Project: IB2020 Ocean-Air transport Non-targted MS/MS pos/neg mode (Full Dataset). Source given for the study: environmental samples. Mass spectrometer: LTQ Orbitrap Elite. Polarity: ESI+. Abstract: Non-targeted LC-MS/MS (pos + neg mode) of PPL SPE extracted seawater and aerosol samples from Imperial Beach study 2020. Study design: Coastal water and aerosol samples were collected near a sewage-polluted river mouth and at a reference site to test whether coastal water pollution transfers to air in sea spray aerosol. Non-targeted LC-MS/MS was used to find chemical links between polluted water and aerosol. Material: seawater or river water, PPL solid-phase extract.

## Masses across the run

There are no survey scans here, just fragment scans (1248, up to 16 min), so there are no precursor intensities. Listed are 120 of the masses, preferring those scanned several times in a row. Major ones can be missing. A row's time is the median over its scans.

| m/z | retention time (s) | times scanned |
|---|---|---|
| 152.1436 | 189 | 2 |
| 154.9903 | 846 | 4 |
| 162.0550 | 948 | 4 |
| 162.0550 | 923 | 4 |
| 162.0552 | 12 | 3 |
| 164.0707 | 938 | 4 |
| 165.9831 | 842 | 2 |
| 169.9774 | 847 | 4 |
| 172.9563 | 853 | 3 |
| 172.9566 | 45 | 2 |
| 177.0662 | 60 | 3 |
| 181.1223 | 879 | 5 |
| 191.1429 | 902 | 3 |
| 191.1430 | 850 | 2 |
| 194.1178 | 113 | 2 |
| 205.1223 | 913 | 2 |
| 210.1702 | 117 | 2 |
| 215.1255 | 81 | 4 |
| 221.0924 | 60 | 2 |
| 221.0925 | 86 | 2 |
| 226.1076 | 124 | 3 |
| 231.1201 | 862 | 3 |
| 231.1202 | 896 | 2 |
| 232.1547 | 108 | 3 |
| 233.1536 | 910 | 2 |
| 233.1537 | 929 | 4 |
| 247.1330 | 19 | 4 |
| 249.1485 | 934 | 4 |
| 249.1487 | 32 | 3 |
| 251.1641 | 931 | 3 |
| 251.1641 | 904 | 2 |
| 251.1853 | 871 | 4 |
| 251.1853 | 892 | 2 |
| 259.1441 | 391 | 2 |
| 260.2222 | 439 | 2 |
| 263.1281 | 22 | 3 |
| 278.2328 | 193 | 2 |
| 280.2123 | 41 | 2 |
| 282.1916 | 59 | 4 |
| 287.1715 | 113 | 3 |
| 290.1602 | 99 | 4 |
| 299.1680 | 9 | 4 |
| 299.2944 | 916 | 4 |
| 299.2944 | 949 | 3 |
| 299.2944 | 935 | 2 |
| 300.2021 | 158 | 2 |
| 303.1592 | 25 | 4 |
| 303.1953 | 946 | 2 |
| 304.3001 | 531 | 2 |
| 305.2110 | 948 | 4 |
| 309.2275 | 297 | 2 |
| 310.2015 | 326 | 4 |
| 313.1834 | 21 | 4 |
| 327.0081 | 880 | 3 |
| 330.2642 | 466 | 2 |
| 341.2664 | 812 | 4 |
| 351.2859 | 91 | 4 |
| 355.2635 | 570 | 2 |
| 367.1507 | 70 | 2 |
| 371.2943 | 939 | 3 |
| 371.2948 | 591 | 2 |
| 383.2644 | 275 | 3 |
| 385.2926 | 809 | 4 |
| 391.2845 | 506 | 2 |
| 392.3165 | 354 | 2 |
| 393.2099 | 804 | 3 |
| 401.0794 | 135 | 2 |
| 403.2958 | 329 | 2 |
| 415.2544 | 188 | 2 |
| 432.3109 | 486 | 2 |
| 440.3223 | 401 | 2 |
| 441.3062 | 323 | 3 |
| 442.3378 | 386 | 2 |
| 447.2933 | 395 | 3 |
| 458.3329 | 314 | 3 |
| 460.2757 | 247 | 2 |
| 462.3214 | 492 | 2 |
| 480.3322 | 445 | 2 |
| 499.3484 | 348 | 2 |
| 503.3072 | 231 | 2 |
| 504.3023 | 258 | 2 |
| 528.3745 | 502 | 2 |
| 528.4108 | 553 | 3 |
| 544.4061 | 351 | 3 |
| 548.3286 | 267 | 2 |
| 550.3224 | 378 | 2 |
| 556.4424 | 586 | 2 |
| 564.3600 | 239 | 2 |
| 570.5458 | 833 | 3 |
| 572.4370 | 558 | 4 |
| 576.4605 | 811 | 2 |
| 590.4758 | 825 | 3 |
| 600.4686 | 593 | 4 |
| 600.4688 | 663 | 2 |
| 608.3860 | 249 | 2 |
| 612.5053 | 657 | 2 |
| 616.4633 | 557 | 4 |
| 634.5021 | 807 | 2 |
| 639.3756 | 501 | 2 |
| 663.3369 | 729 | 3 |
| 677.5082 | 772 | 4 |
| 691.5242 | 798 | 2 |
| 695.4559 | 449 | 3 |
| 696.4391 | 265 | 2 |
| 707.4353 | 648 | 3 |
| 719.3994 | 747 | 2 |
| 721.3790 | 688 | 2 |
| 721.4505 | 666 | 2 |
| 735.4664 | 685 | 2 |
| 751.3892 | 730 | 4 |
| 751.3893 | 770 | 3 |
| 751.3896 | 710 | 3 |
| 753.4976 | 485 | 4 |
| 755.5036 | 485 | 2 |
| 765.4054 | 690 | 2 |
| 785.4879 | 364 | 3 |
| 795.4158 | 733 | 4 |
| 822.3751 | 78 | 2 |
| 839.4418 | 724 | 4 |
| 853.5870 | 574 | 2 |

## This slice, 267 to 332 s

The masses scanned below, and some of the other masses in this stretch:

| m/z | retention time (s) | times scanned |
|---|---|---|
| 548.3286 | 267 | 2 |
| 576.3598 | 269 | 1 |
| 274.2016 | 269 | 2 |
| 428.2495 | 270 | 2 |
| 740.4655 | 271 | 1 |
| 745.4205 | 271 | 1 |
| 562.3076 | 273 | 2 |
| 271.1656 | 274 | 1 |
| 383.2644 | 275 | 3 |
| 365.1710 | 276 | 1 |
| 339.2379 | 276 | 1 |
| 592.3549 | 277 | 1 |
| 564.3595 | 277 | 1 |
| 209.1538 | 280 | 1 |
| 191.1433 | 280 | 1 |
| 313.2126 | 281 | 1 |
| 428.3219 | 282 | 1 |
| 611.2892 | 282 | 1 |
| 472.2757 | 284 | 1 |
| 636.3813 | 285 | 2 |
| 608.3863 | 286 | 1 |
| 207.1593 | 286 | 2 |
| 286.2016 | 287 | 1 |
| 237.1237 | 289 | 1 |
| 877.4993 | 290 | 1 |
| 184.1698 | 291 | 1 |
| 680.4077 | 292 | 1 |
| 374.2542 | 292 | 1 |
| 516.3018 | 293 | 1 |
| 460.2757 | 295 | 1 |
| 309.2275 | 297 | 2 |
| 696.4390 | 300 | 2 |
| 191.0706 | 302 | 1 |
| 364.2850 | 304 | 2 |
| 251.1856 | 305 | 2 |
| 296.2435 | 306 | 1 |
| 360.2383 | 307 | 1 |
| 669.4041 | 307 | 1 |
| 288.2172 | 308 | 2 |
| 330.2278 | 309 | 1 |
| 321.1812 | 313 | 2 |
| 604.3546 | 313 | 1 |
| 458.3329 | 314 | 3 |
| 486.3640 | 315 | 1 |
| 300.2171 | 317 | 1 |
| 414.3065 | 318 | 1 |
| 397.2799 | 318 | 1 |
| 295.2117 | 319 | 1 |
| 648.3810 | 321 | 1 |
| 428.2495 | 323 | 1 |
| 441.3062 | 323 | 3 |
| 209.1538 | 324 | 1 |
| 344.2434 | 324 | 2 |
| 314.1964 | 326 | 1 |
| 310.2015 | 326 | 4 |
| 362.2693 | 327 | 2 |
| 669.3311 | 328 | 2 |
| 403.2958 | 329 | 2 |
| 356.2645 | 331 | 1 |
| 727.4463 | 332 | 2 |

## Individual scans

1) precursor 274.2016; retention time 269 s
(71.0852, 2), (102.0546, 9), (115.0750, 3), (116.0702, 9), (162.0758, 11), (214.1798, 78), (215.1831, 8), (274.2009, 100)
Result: The ion is C14H28NO4+. Likely class: Carboxylic acids and derivatives.
Annotated peaks: 274.2009: C14H28NO4+ precursor; 214.1798: C12H24NO2+; 162.0758: C6H12NO4+; 116.0702: C5H10NO2+; 102.0546: C4H8NO2+

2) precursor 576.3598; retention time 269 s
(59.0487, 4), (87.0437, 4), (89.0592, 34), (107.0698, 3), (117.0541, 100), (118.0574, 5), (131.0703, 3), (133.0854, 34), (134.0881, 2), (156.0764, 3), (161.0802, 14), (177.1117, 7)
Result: C25H54NO13+; most likely C25H50O13 as [M+NH4]+. No structure assigned. Likely class: Carboxylic acids and derivatives.
Annotated peaks: 177.1117: C8H17O4+; 161.0802: C7H13O4+; 133.0854: C6H13O3+; 117.0541: C5H9O3+; 89.0592: C4H9O2+; 87.0437: C4H7O2+; 59.0487: C3H7O+
Ranked candidates for C25H50O13 [M+NH4]+: CCOCCOCCOCCOCCOCCOCCOCCOCCOCCOCCOCC(=O)OC 0.29; CCOC(=O)CCOCCOCCOCCOCCOCCOCCOCCOCCOCCOCCO 0.06; something else 0.65

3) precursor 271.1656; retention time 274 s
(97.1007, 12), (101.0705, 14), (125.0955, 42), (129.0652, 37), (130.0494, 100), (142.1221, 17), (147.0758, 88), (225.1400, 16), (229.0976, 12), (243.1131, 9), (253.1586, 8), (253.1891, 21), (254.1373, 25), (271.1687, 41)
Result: The ion is C13H23N2O4+. Likely class: Carboxylic acids and derivatives.
Annotated peaks: 254.1373: C13H20NO4+; 147.0758: C5H11N2O3+; 142.1221: C8H16NO+; 130.0494: C5H8NO3+; 129.0652: C5H9N2O2+; 125.0955: C8H13O+; 101.0705: C4H9N2O+; 97.1007: C7H13+

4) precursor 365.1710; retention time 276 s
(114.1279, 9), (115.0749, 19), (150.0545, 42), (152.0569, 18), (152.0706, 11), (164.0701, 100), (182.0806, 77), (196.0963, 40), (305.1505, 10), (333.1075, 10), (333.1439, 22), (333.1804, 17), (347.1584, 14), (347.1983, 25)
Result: C18H25N2O6+; most likely C18H24N2O6 as [M+H]+. No structure assigned.
Annotated peaks: 347.1584: C18H23N2O5+; 333.1439: C17H21N2O5+; 196.0963: C10H14NO3+; 182.0806: C9H12NO3+; 164.0701: C9H10NO2+; 152.0706: C8H10NO2+; 152.0569: C7H8N2O2+•; 150.0545: C8H8NO2+; 115.0749: C6H11O2+; 114.1279: C7H16N+

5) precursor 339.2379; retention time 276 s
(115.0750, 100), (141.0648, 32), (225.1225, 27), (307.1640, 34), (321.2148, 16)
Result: The ion is C16H35O7+. A better scan would help confirm this.

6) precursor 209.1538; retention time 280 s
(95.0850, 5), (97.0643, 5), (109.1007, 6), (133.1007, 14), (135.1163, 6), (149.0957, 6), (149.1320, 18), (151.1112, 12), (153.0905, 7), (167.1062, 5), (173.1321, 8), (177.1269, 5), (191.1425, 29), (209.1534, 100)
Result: The ion is C13H21O2+.
Annotated peaks: 209.1534: C13H21O2+ precursor; 191.1425: C13H19O+; 177.1269: C12H17O+; 173.1321: C13H17+; 167.1062: C10H15O2+; 153.0905: C9H13O2+; 151.1112: C10H15O+; 149.1320: C11H17+; 149.0957: C10H13O+; 135.1163: C10H15+; 133.1007: C10H13+; 109.1007: C8H13+; 97.0643: C6H9O+; 95.0850: C7H11+

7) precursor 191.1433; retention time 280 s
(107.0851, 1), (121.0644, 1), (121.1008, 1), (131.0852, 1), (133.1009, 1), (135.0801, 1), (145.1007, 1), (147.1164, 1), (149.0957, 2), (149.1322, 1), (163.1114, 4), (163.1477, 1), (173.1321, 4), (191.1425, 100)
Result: The ion is C13H19O+.
Annotated peaks: 191.1425: C13H19O+ precursor; 173.1321: C13H17+; 163.1477: C12H19+; 163.1114: C11H15O+; 149.1322: C11H17+; 149.0957: C10H13O+; 147.1164: C11H15+; 145.1007: C11H13+; 135.0801: C9H11O+; 133.1009: C10H13+; 131.0852: C10H11+; 121.1008: C9H13+; 121.0644: C8H9O+; 107.0851: C8H11+

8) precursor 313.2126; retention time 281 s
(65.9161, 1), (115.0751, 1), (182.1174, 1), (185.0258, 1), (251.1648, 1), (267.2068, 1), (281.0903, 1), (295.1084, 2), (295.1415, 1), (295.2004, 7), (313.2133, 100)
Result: Tentative formulas, best first: C16H29N2O4+ 0.91. The first would be C16H28N2O4 as [M+H]+. Under C16H29N2O4+: assigned product ions: 295.2004 C16H27N2O3+, 182.1174 C10H16NO2+, 115.0751 C6H11O2+. Neutral losses: H2O to 295.2004.

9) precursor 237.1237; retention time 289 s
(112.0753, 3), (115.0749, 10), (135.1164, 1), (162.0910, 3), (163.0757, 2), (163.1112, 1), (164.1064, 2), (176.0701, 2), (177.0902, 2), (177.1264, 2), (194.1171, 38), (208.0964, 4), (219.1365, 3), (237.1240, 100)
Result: Tentative formulas, best first: C12H17N2O3+ 0.66. The first would be C12H16N2O3 as [M+H]+. Under C12H17N2O3+: fragment formulas: 208.0964 C11H14NO3+, 194.1171 C11H16NO2+, 177.0902 C11H13O2+, 176.0701 C10H10NO2+, 162.0910 C10H12NO+, 115.0749 C6H11O2+, 112.0753 C6H10NO+. Neutral losses: HNCO to 194.1171.

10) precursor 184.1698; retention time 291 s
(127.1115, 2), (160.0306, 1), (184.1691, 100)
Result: The ion is C11H22NO+.
Annotated peaks: 184.1691: C11H22NO+ precursor; 127.1115: C8H15O+
Ranked candidates: N-(2-hydroxypropyl)octanamide, CCCCCCCC(=O)NCC(C)O as [M+H-H2O]+ 0.05; N-cyclopropyloctanamide, CCCCCCCC(=O)NC1CC1 as [M+H]+ 0.04; N-(3-hydroxypropyl)octanamide, CCCCCCCC(=O)NCCCO as [M+H-H2O]+ (in silico) 0.03; something else 0.88

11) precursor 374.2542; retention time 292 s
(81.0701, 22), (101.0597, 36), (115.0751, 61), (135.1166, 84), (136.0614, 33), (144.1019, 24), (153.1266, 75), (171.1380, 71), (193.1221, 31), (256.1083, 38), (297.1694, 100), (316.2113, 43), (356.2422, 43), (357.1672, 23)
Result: Best ion formula, uncertain: C19H36NO6+.
Annotated peaks: 356.2422: C19H34NO5+; 316.2113: C16H30NO5+; 297.1694: C16H25O5+; 193.1221: C12H17O2+; 171.1380: C10H19O2+; 153.1266: C10H17O+; 144.1019: C7H14NO2+; 135.1166: C10H15+; 115.0751: C6H11O2+; 101.0597: C5H9O2+; 81.0701: C6H9+

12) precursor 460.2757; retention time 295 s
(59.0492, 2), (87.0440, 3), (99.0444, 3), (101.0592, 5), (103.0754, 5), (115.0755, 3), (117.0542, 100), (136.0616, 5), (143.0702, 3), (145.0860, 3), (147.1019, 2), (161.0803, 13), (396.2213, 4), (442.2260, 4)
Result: C19H42NO11+; most likely C19H38O11 as [M+NH4]+. No structure assigned. Likely class: Carboxylic acids and derivatives.
Annotated peaks: 396.2213: C17H34NO9+; 161.0803: C7H13O4+; 117.0542: C5H9O3+; 103.0754: C5H11O2+; 101.0592: C5H9O2+
Ranked candidates for C19H38O11 [M+NH4]+: COC(=O)COCCOCCOCCOCCOCCOCCOCCOCCO 0.16; O=C(O)CCOCCOCCOCCOCCOCCOCCOCCOCCO 0.06; something else 0.78

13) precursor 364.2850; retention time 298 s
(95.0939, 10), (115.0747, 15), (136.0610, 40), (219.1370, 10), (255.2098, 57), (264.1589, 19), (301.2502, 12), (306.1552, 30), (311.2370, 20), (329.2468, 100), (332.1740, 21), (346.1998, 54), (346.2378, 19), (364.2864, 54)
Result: The ion is C22H38NO3+.

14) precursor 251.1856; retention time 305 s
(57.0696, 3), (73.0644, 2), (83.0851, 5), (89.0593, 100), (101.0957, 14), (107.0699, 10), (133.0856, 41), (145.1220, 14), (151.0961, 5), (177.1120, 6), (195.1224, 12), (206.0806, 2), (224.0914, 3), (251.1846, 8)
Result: Level 2: Tetraethyleneglycol monobutyl ether | C12H26O5 | [M+H]+ | CCCCOCCOCCOCCOCCO.
Annotated peaks: 251.1846: C12H27O5+ precursor; 195.1224: C8H19O5+ (piece *OCCOCCOCCOCCO); 177.1120: C8H17O4+ (piece *CCOCCOCCOCCO); 151.0961: C6H15O4+ (piece *OCCOCCOCCO); 145.1220: C8H17O2+ (piece *CCOCCOCCCC); 133.0856: C6H13O3+ (piece *CCOCCOCCO); 107.0699: C4H11O3+ (piece *OCCOCCO); 101.0957: C6H13O+ (piece *CCOCCCC); 89.0593: C4H9O2+ (piece *CCOCCO); 83.0851: C6H11+; 73.0644: C4H9O+ (piece *OCCCC); 57.0696: C4H9+ (piece *CCCC)

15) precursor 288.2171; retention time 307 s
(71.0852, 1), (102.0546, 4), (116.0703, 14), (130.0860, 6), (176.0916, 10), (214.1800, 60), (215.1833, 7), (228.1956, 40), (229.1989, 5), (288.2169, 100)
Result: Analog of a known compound (CCCCCCCCCNC(CC(=O)O)C(=O)O); mass difference +28.0313, +C2H4. Likely C15H29NO4, observed as [M+H]+. Treat the relationship as a lead only.
Annotated peaks: 288.2169: C15H30NO4+ precursor; 228.1956: C13H26NO2+; 214.1800: C12H24NO2+; 130.0860: C6H12NO2+; 116.0703: C5H10NO2+; 102.0546: C4H8NO2+; 71.0852: C5H11+

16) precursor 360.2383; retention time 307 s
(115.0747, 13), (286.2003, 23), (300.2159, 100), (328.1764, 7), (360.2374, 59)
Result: C18H34NO6+; most likely C18H33NO6 as [M+H]+. No structure assigned.
Annotated peaks: 360.2374: C18H34NO6+ precursor; 300.2159: C16H30NO4+; 286.2003: C15H28NO4+; 115.0747: C6H11O2+

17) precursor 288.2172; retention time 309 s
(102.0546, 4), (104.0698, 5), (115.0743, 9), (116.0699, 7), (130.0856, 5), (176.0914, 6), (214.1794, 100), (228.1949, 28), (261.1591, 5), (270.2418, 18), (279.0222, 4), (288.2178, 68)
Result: The ion is C15H30NO4+. Likely class: Carboxylic acids and derivatives.
Annotated peaks: 288.2178: C15H30NO4+ precursor; 228.1949: C13H26NO2+; 214.1794: C12H24NO2+; 176.0914: C7H14NO4+; 130.0856: C6H12NO2+; 116.0699: C5H10NO2+; 115.0743: C6H11O2+; 104.0698: C4H10NO2+

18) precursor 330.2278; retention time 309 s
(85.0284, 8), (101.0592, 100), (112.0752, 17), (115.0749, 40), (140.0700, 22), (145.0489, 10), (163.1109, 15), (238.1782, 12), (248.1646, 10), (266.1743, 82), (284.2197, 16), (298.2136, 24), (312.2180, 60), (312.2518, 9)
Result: Neutral losses: CH2O2 to 284.2197. Fragments with one fitting formula: 145.0489 C6H9O4+, 140.0700 C7H10NO2+, 115.0749 C6H11O2+, 112.0752 C6H10NO+, 101.0592 C5H9O2+, 85.0284 C4H5O2+.

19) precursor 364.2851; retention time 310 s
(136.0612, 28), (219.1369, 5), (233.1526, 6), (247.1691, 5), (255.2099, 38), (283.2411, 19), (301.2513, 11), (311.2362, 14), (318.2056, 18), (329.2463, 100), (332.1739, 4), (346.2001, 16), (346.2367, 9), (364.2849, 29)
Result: The ion is C22H38NO3+. Likely class: Steroids and steroid derivatives.
Annotated peaks: 364.2849: C22H38NO3+ precursor; 329.2463: C22H33O2+; 311.2362: C22H31O+; 301.2513: C21H33O+; 283.2411: C21H31+; 255.2099: C19H27+; 247.1691: C16H23O2+; 233.1526: C15H21O2+; 219.1369: C14H19O2+
Ranked candidates for C22H34O3 [M+NH4]+: CC1C(=O)OC2CC3C4CCC5CC(O)CCC5(C)C4CCC3(C)C21 0.21; something else 0.79

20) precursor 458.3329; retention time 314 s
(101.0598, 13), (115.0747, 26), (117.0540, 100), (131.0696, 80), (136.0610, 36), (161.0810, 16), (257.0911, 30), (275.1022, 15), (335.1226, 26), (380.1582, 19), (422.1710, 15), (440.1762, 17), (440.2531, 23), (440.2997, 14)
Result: Fragments with one fitting formula: 136.0610 C5H6N5+, 131.0696 C6H11O3+, 117.0540 C5H9O3+, 115.0747 C6H11O2+, 101.0598 C5H9O2+.

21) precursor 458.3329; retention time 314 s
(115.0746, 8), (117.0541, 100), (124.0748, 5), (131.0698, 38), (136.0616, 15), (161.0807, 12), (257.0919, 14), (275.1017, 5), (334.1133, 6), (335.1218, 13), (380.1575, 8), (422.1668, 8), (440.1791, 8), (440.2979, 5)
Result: The ion is C21H48NO9+. Another ion of the same compound would help confirm this.
Annotated peaks: 161.0807: C7H13O4+; 131.0698: C6H11O3+; 117.0541: C5H9O3+; 115.0746: C6H11O2+

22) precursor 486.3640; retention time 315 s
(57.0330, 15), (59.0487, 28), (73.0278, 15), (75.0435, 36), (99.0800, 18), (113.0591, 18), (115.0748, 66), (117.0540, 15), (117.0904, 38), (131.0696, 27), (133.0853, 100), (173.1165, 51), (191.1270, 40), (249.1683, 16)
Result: Best ion formula, uncertain: C23H52NO9+.
Annotated peaks: 249.1683: C12H25O5+; 191.1270: C9H19O4+; 173.1165: C9H17O3+; 133.0853: C6H13O3+; 131.0696: C6H11O3+; 117.0904: C6H13O2+; 117.0540: C5H9O3+; 115.0748: C6H11O2+; 113.0591: C6H9O2+; 99.0800: C6H11O+; 75.0435: C3H7O2+; 73.0278: C3H5O2+; 59.0487: C3H7O+; 57.0330: C3H5O+

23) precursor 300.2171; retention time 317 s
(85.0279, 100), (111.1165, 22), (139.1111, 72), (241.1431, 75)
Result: The ion is C16H30NO4+. Likely class: Fatty Acyls.
Annotated peaks: 241.1431: C13H21O4+; 139.1111: C9H15O+; 111.1165: C8H15+; 85.0279: C4H5O2+

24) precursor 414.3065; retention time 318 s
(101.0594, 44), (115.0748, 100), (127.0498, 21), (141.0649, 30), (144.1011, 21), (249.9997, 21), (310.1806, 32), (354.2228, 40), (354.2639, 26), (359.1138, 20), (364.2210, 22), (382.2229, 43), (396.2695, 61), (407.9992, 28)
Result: The ion is C19H44NO8+. A better scan would help confirm this.

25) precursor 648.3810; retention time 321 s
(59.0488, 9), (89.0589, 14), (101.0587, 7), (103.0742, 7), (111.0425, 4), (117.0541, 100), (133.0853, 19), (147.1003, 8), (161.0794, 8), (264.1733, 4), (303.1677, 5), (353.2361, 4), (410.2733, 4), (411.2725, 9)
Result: C28H58NO15+; most likely C28H54O15 as [M+NH4]+. No structure assigned. A better scan would help confirm this.
Annotated peaks: 161.0794: C7H13O4+; 147.1003: C7H15O3+; 133.0853: C6H13O3+; 117.0541: C5H9O3+; 103.0742: C5H11O2+; 101.0587: C5H9O2+; 89.0589: C4H9O2+; 59.0488: C3H7O+
Ranked candidates for C28H54O15 [M+NH4]+: CCOC(=O)CCOCCOCCOCCOCCOCCOCCOCCOCCOCCOCCOCC(=O)OC 0.06; COC(=O)COCCOCCOCCOCCOCCOCCOCCOCCOCCOCCOCCOCC1CO1 (in silico) 0.04; something else 0.90

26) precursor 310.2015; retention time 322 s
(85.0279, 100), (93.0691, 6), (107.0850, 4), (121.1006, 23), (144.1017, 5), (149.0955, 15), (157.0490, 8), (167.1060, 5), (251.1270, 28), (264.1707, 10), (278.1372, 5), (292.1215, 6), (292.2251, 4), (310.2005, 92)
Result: CAR 10:3, C17H27NO4, [M+H]+; acylcarnitine by its class-specific fragments.
Annotated peaks: 310.2005: C17H28NO4+ precursor; 264.1707: C16H24O3+•; 251.1270: C14H19O4+; 167.1060: C10H15O2+; 157.0490: C7H9O4+; 149.0955: C10H13O+; 144.1017: C7H14NO2+; 121.1006: C9H13+; 93.0691: C7H9+; 85.0279: C4H5O2+

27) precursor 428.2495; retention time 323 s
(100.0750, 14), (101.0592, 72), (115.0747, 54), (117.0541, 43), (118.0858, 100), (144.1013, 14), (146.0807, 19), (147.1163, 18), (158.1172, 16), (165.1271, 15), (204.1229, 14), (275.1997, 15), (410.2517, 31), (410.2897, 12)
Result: Tentative formulas, best first: C18H38NO10+ 0.80. Under C18H38NO10+: assigned ions: 204.1229 C9H18NO4+, 165.1271 C11H17O+, 158.1172 C8H16NO2+, 147.1163 C11H15+, 117.0541 C5H9O3+, 115.0747 C6H11O2+, 101.0592 C5H9O2+.

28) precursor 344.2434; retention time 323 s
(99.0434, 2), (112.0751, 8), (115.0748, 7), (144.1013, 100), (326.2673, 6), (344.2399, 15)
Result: The ion is C18H34NO5+.
Annotated peaks: 344.2399: C18H34NO5+ precursor; 144.1013: C7H14NO2+; 115.0748: C6H11O2+; 112.0751: C6H10NO+

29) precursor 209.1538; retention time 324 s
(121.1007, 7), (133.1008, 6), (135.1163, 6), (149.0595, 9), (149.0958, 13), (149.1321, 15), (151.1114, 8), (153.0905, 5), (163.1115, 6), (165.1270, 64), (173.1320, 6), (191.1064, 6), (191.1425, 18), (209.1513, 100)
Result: Best ion formula, uncertain: C13H21O2+. May be an in-source fragment.
Annotated peaks: 209.1513: C13H21O2+ precursor; 191.1425: C13H19O+; 173.1320: C13H17+; 165.1270: C11H17O+; 163.1115: C11H15O+; 153.0905: C9H13O2+; 151.1114: C10H15O+; 149.1321: C11H17+; 149.0958: C10H13O+; 135.1163: C10H15+; 133.1008: C10H13+; 121.1007: C9H13+

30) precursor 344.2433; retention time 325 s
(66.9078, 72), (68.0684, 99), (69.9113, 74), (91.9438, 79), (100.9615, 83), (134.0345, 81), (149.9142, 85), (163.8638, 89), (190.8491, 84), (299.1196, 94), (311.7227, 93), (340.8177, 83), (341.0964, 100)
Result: The ion is C18H34NO5+. A better scan would help confirm this.

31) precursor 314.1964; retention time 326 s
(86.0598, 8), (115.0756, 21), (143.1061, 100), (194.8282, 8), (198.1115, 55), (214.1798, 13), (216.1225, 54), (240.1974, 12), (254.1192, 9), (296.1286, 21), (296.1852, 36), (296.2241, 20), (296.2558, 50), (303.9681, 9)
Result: The ion is C16H28NO5+.
Annotated peaks: 296.1852: C16H26NO4+; 216.1225: C10H18NO4+; 214.1798: C12H24NO2+; 198.1115: C10H16NO3+; 143.1061: C8H15O2+; 115.0756: C6H11O2+; 86.0598: C4H8NO+

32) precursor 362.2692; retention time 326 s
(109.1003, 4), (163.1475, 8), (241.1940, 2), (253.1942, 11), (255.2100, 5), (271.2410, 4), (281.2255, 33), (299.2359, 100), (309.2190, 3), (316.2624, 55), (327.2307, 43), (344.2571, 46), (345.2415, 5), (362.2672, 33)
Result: The ion is C22H36NO3+.
Annotated peaks: 362.2672: C22H36NO3+ precursor; 345.2415: C22H33O3+; 344.2571: C22H34NO2+; 327.2307: C22H31O2+; 316.2624: C21H34NO+; 299.2359: C21H31O+; 281.2255: C21H29+; 255.2100: C19H27+; 253.1942: C19H25+; 163.1475: C12H19+

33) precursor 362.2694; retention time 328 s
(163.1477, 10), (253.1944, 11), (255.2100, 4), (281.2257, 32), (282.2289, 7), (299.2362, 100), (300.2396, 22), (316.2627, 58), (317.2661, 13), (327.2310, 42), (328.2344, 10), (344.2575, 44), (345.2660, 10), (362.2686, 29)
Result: The ion is C22H36NO3+.
Annotated peaks: 362.2686: C22H36NO3+ precursor; 344.2575: C22H34NO2+; 327.2310: C22H31O2+; 316.2627: C21H34NO+; 299.2362: C21H31O+; 281.2257: C21H29+; 255.2100: C19H27+; 253.1944: C19H25+; 163.1477: C12H19+

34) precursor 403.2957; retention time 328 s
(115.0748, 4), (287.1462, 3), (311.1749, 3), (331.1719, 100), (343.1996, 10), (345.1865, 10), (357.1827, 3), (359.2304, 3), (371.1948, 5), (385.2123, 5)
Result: The ion is C24H39N2O3+. Another ion of the same compound would help confirm this.

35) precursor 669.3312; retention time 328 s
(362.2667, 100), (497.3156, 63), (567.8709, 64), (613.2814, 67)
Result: Best ion formula, uncertain: C28H54NaO16+. Another ion of the same compound would help confirm this.

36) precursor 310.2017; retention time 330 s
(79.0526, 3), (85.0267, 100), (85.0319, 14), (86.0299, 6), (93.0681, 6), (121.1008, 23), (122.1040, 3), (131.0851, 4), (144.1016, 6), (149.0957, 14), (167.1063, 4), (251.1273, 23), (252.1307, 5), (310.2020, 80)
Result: Fragments are those of a acylcarnitine. Mass fits CAR 10:3, C17H27NO4, as [M+H]+.
Annotated peaks: 310.2020: C17H28NO4+ precursor; 251.1273: C14H19O4+; 167.1063: C10H15O2+; 149.0957: C10H13O+; 144.1016: C7H14NO2+; 121.1008: C9H13+

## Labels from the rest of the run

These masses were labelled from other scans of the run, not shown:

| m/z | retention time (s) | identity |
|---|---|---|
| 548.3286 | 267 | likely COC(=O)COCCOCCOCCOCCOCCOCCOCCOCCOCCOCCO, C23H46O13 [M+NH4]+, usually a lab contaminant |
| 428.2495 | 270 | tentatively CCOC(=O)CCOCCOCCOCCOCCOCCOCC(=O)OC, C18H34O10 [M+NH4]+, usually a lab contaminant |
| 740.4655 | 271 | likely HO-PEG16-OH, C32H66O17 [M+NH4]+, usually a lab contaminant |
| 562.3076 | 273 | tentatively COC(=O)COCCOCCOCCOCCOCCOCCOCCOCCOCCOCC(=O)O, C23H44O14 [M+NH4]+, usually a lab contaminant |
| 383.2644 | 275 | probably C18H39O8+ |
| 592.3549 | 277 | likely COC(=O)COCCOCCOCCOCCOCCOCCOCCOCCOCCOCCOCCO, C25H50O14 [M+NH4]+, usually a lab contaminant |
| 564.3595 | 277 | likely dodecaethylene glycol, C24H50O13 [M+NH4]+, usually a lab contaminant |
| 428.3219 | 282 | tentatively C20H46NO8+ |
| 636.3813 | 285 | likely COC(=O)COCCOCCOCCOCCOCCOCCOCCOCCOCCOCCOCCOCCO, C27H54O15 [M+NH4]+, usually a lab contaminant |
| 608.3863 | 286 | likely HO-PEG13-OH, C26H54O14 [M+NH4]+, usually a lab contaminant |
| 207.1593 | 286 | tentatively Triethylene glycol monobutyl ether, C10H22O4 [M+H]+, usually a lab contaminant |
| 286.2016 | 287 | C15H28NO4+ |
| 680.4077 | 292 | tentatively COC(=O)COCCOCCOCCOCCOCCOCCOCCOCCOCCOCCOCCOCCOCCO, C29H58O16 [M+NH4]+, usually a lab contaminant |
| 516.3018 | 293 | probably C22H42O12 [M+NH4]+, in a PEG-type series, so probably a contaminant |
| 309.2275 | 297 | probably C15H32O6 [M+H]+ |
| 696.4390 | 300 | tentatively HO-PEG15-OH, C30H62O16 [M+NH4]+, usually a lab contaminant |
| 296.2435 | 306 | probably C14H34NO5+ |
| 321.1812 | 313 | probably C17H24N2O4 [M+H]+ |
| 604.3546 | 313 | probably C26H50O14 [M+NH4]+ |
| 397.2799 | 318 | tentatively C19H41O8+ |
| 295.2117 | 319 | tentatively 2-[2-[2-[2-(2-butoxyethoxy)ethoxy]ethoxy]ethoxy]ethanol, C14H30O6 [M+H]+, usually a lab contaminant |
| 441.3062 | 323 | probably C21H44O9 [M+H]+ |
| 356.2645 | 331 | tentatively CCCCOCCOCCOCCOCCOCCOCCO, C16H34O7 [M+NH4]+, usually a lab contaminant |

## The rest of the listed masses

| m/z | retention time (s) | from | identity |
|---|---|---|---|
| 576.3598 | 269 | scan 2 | probably C25H50O13 [M+NH4]+ |
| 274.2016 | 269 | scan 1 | C14H28NO4+ |
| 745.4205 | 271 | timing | probably [M+Na]+ of the molecule that gives 740.4655 (likely HO-PEG16-OH), usually a lab contaminant |
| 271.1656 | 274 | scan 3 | C13H23N2O4+ |
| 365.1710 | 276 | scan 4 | probably C18H24N2O6 [M+H]+ |
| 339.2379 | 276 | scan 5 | probably C16H35O7+ |
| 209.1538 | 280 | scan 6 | C13H21O2+ |
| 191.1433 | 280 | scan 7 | C13H19O+ |
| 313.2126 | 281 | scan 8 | no label |
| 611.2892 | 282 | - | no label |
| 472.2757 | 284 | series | likely a PEG-type polymer or detergent, one of a series 44.026 Da apart in neutral mass |
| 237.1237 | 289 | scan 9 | no label |
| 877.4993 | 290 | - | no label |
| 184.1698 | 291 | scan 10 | C11H22NO+ |
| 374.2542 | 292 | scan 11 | tentatively C19H36NO6+ |
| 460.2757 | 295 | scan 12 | probably C19H38O11 [M+NH4]+ |
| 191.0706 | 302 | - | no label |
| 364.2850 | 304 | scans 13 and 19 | probably C22H38NO3+ |
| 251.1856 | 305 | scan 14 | putatively Tetraethyleneglycol monobutyl ether, C12H26O5 [M+H]+, usually a lab contaminant |
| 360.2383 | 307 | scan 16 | probably C18H33NO6 [M+H]+ |
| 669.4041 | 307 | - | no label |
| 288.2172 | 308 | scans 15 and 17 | probably C15H29NO4 [M+H]+ |
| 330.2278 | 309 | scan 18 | no label |
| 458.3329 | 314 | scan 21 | probably C21H48NO9+ |
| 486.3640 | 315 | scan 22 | tentatively C23H52NO9+ |
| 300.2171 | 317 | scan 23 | C16H30NO4+ |
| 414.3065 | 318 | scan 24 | probably C19H44NO8+ |
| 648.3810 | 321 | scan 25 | probably C28H54O15 [M+NH4]+ |
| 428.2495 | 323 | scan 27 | no label |
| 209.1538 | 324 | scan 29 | tentatively C13H21O2+ |
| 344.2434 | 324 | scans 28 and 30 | C18H34NO5+ |
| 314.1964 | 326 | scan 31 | C16H28NO5+ |
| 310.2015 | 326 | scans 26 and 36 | CAR 10:3, C17H27NO4 [M+H]+ |
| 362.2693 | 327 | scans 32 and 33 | C22H36NO3+ |
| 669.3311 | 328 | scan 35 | tentatively C28H54NaO16+ |
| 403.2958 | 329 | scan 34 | probably C24H39N2O3+ |
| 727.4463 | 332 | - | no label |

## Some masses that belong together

- At 271 s, 2 masses probably come from one molecule, likely HO-PEG16-OH (C32H66O17), usually a lab contaminant: 740.4655 [M+NH4]+ and 745.4205 [M+Na]+.